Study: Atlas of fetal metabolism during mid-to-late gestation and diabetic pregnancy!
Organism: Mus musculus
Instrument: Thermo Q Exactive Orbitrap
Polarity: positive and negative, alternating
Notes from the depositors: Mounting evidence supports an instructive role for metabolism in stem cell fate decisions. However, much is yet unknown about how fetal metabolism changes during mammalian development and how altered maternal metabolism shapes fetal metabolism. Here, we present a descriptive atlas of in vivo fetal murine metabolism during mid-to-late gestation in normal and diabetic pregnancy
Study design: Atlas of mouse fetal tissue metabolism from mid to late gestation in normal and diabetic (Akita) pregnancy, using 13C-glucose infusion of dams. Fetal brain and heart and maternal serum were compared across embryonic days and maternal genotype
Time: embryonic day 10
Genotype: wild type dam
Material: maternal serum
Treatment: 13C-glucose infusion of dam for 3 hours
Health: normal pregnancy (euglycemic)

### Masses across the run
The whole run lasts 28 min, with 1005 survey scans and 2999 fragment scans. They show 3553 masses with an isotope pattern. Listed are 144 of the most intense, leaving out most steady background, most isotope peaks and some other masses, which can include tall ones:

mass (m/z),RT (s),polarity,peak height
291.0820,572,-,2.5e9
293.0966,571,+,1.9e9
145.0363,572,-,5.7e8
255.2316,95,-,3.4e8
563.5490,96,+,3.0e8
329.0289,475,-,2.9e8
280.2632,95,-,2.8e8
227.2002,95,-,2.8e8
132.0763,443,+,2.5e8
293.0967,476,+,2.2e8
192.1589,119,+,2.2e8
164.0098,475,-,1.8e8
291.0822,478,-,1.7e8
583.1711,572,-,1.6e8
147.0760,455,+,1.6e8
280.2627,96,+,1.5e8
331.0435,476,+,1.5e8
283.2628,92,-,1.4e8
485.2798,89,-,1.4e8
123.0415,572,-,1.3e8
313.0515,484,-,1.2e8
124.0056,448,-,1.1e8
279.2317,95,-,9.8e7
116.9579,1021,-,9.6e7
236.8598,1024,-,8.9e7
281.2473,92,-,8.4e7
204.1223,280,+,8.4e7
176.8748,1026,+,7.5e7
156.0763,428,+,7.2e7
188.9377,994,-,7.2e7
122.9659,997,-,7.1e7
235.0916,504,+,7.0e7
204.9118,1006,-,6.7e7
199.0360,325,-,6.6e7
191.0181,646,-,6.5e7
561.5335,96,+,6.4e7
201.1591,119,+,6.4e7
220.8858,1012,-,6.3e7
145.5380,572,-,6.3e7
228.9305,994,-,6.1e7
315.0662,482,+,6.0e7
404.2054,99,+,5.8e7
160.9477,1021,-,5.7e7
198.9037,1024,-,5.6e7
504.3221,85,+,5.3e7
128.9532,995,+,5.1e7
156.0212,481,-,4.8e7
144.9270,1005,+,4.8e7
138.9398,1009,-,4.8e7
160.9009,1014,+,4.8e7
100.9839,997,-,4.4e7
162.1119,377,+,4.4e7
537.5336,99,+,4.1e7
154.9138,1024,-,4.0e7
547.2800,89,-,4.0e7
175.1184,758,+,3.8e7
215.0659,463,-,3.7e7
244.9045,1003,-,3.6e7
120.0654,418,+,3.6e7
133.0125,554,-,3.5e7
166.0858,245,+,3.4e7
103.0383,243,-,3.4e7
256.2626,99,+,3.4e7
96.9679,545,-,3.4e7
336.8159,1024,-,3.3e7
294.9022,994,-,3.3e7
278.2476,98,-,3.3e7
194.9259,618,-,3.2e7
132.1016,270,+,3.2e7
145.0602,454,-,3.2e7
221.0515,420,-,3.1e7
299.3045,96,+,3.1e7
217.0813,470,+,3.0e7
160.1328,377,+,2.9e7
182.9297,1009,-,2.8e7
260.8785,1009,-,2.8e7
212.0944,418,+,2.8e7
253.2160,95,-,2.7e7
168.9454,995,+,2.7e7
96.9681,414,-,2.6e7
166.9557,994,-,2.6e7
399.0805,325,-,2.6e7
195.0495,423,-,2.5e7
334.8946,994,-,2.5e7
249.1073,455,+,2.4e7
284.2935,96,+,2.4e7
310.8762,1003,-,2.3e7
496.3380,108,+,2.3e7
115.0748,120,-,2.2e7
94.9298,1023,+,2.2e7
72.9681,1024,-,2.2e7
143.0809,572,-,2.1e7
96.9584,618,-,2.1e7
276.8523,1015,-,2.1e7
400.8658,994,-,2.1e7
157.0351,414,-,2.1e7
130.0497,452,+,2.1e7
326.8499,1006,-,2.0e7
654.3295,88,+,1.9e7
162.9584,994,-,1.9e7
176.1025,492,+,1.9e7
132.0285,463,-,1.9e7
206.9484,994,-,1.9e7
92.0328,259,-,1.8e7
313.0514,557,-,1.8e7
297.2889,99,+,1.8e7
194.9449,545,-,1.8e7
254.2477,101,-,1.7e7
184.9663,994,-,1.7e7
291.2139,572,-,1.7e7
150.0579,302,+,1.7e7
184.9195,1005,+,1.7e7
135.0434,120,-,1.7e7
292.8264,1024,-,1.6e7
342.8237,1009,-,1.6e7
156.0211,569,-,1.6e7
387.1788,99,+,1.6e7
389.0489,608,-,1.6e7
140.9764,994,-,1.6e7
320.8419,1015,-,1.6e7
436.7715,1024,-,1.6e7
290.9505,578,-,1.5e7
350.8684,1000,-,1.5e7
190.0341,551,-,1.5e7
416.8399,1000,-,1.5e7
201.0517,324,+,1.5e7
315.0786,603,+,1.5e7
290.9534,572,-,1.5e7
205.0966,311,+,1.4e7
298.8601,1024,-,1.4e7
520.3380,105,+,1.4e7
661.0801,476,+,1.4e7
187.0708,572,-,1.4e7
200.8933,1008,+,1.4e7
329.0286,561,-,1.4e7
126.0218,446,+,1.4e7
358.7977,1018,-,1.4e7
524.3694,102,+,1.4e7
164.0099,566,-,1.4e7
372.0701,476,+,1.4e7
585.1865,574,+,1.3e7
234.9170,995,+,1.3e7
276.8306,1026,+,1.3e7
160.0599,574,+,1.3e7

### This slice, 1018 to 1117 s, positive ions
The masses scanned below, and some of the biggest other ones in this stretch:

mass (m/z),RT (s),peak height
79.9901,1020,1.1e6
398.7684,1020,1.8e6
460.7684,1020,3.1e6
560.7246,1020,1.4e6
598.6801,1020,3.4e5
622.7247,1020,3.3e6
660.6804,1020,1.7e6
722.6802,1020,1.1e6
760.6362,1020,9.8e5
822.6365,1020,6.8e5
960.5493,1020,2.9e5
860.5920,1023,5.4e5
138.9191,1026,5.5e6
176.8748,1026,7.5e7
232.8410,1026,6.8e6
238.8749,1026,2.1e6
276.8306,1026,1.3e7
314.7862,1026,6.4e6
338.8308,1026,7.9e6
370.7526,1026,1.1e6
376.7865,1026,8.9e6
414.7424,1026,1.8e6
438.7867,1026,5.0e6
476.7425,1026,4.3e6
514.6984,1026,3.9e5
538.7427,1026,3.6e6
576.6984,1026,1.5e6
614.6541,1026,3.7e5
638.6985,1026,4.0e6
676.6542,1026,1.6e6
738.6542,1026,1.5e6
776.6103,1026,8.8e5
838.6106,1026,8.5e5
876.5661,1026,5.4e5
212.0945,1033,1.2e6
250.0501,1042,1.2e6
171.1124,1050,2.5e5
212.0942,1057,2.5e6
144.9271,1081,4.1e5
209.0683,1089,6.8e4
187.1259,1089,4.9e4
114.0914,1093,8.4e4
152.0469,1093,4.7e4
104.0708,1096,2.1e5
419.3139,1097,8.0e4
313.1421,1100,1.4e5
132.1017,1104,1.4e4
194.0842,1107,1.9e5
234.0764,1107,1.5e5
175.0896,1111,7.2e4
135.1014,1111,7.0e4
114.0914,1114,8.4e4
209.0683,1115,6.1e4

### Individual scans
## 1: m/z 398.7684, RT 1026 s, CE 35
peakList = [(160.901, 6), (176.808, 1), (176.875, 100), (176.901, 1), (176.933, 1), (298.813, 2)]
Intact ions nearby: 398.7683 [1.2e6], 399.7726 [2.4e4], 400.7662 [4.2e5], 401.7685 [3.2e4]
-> Reads as inorganic or metal-containing ion.

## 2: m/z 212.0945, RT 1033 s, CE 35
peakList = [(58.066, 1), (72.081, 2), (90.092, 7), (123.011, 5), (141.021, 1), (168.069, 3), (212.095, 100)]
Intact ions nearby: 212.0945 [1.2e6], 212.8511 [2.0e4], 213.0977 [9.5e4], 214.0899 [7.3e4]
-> Composition C7H18NO4S+; not identified further. Likely class: Organic sulfonic acids and derivatives.
Annotated peaks:
58.066 = C3H8N+
72.081 = C4H10N+
90.092 = C4H12NO+
123.011 = C3H7O3S+
141.021 = C3H9O4S+
168.069 = C5H14NO3S+
212.095 = precursor

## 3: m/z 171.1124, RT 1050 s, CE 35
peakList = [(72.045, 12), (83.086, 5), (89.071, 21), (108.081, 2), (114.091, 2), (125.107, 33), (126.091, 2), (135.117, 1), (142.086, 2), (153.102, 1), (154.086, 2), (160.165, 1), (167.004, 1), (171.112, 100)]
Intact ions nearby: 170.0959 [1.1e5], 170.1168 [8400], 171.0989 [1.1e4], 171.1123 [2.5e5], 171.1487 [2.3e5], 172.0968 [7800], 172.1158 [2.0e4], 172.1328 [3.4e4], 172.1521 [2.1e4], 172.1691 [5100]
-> Composition C8H15N2O2+; not identified further.
Annotated peaks:
72.045 = C3H6NO+
83.086 = C6H11+
89.071 = C3H9N2O+
108.081 = C7H10N+
114.091 = C6H12NO+
125.107 = C7H13N2+
126.091 = C7H12NO+
142.086 = C7H12NO2+
153.102 = C8H13N2O+
154.086 = C8H12NO2+
171.112 = precursor
Structure candidates for C8H14N2O2 [M+H]+, most likely first:
1,5-diazecane-2,6-dione, O=C1CCCCNC(=O)CCN1 (0.10)
something else (0.90)

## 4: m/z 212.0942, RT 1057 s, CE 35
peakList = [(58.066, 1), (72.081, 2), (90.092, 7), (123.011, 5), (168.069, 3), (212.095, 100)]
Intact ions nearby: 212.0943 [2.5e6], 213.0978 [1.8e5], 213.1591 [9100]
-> Composition C7H18NO4S+; not identified further. Likely class: Organic sulfonic acids and derivatives.
Annotated peaks:
58.066 = C3H8N+
72.081 = C4H10N+
90.092 = C4H12NO+
123.011 = C3H7O3S+
168.069 = C5H14NO3S+
212.095 = precursor

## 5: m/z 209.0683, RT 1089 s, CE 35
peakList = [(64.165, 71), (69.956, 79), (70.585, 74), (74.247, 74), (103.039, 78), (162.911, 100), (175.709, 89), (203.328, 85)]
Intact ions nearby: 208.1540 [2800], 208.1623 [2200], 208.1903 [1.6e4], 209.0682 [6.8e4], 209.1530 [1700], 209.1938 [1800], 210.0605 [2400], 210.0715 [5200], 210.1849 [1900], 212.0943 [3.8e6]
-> Tentative composition C8H14KN2O2+. This ion alone may not settle the call. Some main peaks are unassigned, so the spectrum may be mixed.

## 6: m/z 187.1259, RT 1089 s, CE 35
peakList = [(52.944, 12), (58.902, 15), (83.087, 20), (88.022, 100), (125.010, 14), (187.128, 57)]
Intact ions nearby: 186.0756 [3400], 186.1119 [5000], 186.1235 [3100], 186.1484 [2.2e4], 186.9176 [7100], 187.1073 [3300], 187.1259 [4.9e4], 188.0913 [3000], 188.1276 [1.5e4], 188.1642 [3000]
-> Small ions: 83.087 C6H11+. Formula: undetermined. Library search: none.

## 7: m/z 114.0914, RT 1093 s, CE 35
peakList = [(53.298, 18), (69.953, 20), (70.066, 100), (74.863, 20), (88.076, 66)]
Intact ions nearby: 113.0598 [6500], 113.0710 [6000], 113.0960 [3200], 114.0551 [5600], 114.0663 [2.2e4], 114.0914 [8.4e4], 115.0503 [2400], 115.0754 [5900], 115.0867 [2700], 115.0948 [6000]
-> Tentative composition C6H12NO+.
Annotated peaks:
70.066 = C4H8N+
88.076 = C4H10NO+

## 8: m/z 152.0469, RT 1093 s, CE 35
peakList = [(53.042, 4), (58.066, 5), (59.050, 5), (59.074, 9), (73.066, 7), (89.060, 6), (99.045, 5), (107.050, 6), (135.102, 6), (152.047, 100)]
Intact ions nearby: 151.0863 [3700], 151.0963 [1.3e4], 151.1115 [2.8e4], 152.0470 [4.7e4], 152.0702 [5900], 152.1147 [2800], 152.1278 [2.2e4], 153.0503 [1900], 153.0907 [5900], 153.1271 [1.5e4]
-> Composition C6H11KNO+; not identified further. This ion alone may not settle the call.

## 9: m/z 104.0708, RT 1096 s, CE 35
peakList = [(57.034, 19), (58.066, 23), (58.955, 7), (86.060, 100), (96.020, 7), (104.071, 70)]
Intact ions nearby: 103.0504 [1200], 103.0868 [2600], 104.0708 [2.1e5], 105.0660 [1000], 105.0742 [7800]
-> Tentatively 3-aminoisobutanoic acid, CC(CN)C(=O)O (C4H9NO2, [M+H]+).
Annotated peaks:
57.034 = C3H5O+
58.066 = C3H8N+
86.060 = C4H8NO+
104.071 = precursor
Structure candidates for C4H9NO2 [M+H]+, most likely first:
3-aminoisobutanoic acid, CC(CN)C(=O)O (0.62)
something else (0.38)

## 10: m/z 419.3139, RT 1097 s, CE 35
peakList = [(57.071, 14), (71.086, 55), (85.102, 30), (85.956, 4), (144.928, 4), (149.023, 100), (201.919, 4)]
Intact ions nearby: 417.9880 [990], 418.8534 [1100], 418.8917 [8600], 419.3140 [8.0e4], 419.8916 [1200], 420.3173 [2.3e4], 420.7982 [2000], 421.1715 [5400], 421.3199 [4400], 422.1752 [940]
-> Ranked ion formulas (unconfirmed): C26H43O4+, score 0.89. Assuming C26H43O4+: peaks explained: 149.023 C8H5O3+, 85.102 C6H13+, 71.086 C5H11+, 57.071 C4H9+. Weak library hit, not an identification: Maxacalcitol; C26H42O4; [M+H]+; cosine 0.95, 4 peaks.

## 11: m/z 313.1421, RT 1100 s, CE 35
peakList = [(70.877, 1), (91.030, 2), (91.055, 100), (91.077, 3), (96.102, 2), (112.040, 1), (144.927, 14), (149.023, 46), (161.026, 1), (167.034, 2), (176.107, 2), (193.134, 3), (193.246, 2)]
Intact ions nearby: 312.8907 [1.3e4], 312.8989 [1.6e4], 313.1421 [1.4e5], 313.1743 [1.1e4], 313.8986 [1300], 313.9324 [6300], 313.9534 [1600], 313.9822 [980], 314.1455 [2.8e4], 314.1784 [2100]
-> [M+H]+ of C19H20O4; probably Benzyl butyl phthalate, CCCCOC(=O)c1ccccc1C(=O)OCc1ccccc1 or a near isomer. Likely class: Benzene and substituted derivatives.
Annotated peaks:
91.055 = C7H7+
149.023 = C8H5O3+

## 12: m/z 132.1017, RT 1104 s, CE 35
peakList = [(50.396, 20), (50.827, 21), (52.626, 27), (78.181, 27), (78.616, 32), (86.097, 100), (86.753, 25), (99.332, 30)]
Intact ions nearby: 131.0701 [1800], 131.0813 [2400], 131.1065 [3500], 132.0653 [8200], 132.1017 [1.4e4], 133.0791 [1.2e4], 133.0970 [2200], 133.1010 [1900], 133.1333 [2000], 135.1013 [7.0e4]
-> Composition C6H14NO2+; not identified further. This scan alone may not settle the call. Some main peaks are unassigned, so the spectrum may be mixed.

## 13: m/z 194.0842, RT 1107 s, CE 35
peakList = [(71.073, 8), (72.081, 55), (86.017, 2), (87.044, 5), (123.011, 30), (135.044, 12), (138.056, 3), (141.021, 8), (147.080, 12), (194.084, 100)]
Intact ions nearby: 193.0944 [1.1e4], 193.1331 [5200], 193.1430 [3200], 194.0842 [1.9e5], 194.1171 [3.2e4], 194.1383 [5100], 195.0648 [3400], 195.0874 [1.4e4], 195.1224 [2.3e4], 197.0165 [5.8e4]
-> Tentative composition C7H16NO3S+.
Annotated peaks:
72.081 = C4H10N+
87.044 = C4H7O2+
123.011 = C3H7O3S+
194.084 = precursor

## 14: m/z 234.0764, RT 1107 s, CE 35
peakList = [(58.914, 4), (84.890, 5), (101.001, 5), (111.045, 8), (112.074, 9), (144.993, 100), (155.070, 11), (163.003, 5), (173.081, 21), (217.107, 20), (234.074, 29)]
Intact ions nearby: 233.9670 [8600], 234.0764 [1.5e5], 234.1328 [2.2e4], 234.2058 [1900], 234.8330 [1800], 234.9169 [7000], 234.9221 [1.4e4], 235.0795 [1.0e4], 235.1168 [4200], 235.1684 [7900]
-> Tentatively C[N+](C)(CCO)CCCS(=O)(=O)[O-] (C7H17NO4S, [M+Na]+).
Annotated peaks:
111.045 = C6H7O2+
112.074 = C4H11NNaO+
144.993 = C3H6NaO3S+
163.003 = C3H8NaO4S+
Structure candidates for C7H17NO4S [M+Na]+, most likely first:
C[N+](C)(CCO)CCCS(=O)(=O)[O-] (0.59)
something else (0.41)

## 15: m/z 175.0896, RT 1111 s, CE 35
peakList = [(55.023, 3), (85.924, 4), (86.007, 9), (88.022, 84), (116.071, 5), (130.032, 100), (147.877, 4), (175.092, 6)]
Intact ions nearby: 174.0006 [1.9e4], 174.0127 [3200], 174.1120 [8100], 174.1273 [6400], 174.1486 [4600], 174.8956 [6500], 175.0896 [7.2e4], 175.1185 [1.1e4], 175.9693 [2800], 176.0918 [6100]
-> Tentatively N,N-dimethylmorpholine-4-carbothioamide, CN(C)C(=S)N1CCOCC1 (C7H14N2OS, [M+H]+).
Annotated peaks:
86.007 = C3H4NS+
88.022 = C3H6NS+
130.032 = C5H8NOS+
175.092 = precursor
Structure candidates for C7H14N2OS [M+H]+, most likely first:
N,N-dimethylmorpholine-4-carbothioamide, CN(C)C(=S)N1CCOCC1 (0.58)
something else (0.42)

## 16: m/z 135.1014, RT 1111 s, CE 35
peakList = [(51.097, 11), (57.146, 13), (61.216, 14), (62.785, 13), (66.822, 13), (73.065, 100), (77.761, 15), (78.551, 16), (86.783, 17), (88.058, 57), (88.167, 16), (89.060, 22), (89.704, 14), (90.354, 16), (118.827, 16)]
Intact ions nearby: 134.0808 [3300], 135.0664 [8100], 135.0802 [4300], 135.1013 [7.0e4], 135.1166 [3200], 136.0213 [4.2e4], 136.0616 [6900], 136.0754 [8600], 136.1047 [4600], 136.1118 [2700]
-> Ion C6H15O3+, likely [M+H]+ of C6H14O3; structure open. Some main peaks are unassigned, so the spectrum may be mixed.

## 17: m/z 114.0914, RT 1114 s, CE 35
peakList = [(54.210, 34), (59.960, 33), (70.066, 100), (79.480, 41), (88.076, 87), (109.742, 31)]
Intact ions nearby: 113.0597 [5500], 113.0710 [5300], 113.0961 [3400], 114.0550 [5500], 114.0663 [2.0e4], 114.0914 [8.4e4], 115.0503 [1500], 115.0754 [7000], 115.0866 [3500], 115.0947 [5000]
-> Tentative composition C6H12NO+.
Annotated peaks:
70.066 = C4H8N+
88.076 = C4H10NO+

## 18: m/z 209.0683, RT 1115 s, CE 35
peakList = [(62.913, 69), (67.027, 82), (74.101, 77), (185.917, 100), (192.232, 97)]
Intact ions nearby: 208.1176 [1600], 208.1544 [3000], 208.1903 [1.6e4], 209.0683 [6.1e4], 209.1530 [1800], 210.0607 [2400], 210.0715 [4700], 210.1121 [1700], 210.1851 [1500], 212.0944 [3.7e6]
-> Tentative composition C8H14KN2O2+. This ion alone may not settle the call. Some main peaks are unassigned, so the spectrum may be mixed.

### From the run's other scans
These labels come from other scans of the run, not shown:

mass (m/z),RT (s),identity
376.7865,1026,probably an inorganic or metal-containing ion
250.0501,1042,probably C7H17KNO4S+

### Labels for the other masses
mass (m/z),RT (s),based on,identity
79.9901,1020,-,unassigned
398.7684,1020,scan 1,probably an inorganic or metal-containing ion
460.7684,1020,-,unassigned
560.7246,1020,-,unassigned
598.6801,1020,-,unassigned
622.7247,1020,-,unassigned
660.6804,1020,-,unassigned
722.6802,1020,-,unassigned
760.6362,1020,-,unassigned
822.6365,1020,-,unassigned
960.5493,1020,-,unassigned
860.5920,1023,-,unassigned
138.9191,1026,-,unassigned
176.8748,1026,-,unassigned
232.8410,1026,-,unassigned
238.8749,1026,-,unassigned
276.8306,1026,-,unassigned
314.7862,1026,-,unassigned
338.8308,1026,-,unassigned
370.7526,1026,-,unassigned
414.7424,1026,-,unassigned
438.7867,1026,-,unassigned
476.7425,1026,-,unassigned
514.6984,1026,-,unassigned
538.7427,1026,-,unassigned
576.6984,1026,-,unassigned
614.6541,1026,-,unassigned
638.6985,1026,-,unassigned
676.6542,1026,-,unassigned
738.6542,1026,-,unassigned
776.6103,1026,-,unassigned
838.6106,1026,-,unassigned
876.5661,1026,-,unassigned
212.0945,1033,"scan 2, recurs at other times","C7H18NO4S+ (perhaps background, or a peak's tail)"
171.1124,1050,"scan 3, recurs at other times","C8H15N2O2+ (perhaps background, or a peak's tail)"
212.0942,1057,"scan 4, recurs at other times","C7H18NO4S+ (perhaps background, or a peak's tail)"
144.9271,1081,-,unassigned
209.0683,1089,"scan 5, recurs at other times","tentatively C8H14KN2O2+ (the spectrum may be mixed) (perhaps background, or a peak's tail)"
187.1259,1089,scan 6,unassigned
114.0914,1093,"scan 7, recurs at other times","tentatively C6H12NO+ (perhaps background, or a peak's tail)"
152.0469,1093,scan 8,probably C6H11KNO+
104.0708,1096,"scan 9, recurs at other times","tentatively 3-aminoisobutanoic acid, C4H9NO2 [M+H]+ (perhaps background, or a peak's tail)"
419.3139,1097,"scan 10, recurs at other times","unassigned (perhaps background, or a peak's tail)"
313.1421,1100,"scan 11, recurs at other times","likely Benzyl butyl phthalate or an isomer, C19H20O4 [M+H]+, usually a lab contaminant (perhaps background, or a peak's tail)"
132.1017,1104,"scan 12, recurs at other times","probably C6H14NO2+ (the spectrum may be mixed) (perhaps background, or a peak's tail)"
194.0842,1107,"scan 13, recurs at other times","tentatively C7H16NO3S+ (perhaps background, or a peak's tail)"
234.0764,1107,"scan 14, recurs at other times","tentatively C[N+](C)(CCO)CCCS(=O)(=O)[O-], C7H17NO4S [M+Na]+, usually a lab contaminant (perhaps background, or a peak's tail)"
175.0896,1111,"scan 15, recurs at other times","tentatively N,N-dimethylmorpholine-4-carbothioamide, C7H14N2OS [M+H]+ (perhaps background, or a peak's tail)"
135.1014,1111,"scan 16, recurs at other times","probably C6H14O3 [M+H]+ (the spectrum may be mixed) (perhaps background, or a peak's tail)"
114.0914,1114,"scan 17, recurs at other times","tentatively C6H12NO+ (perhaps background, or a peak's tail)"
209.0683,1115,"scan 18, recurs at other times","tentatively C8H14KN2O2+ (the spectrum may be mixed) (perhaps background, or a peak's tail)"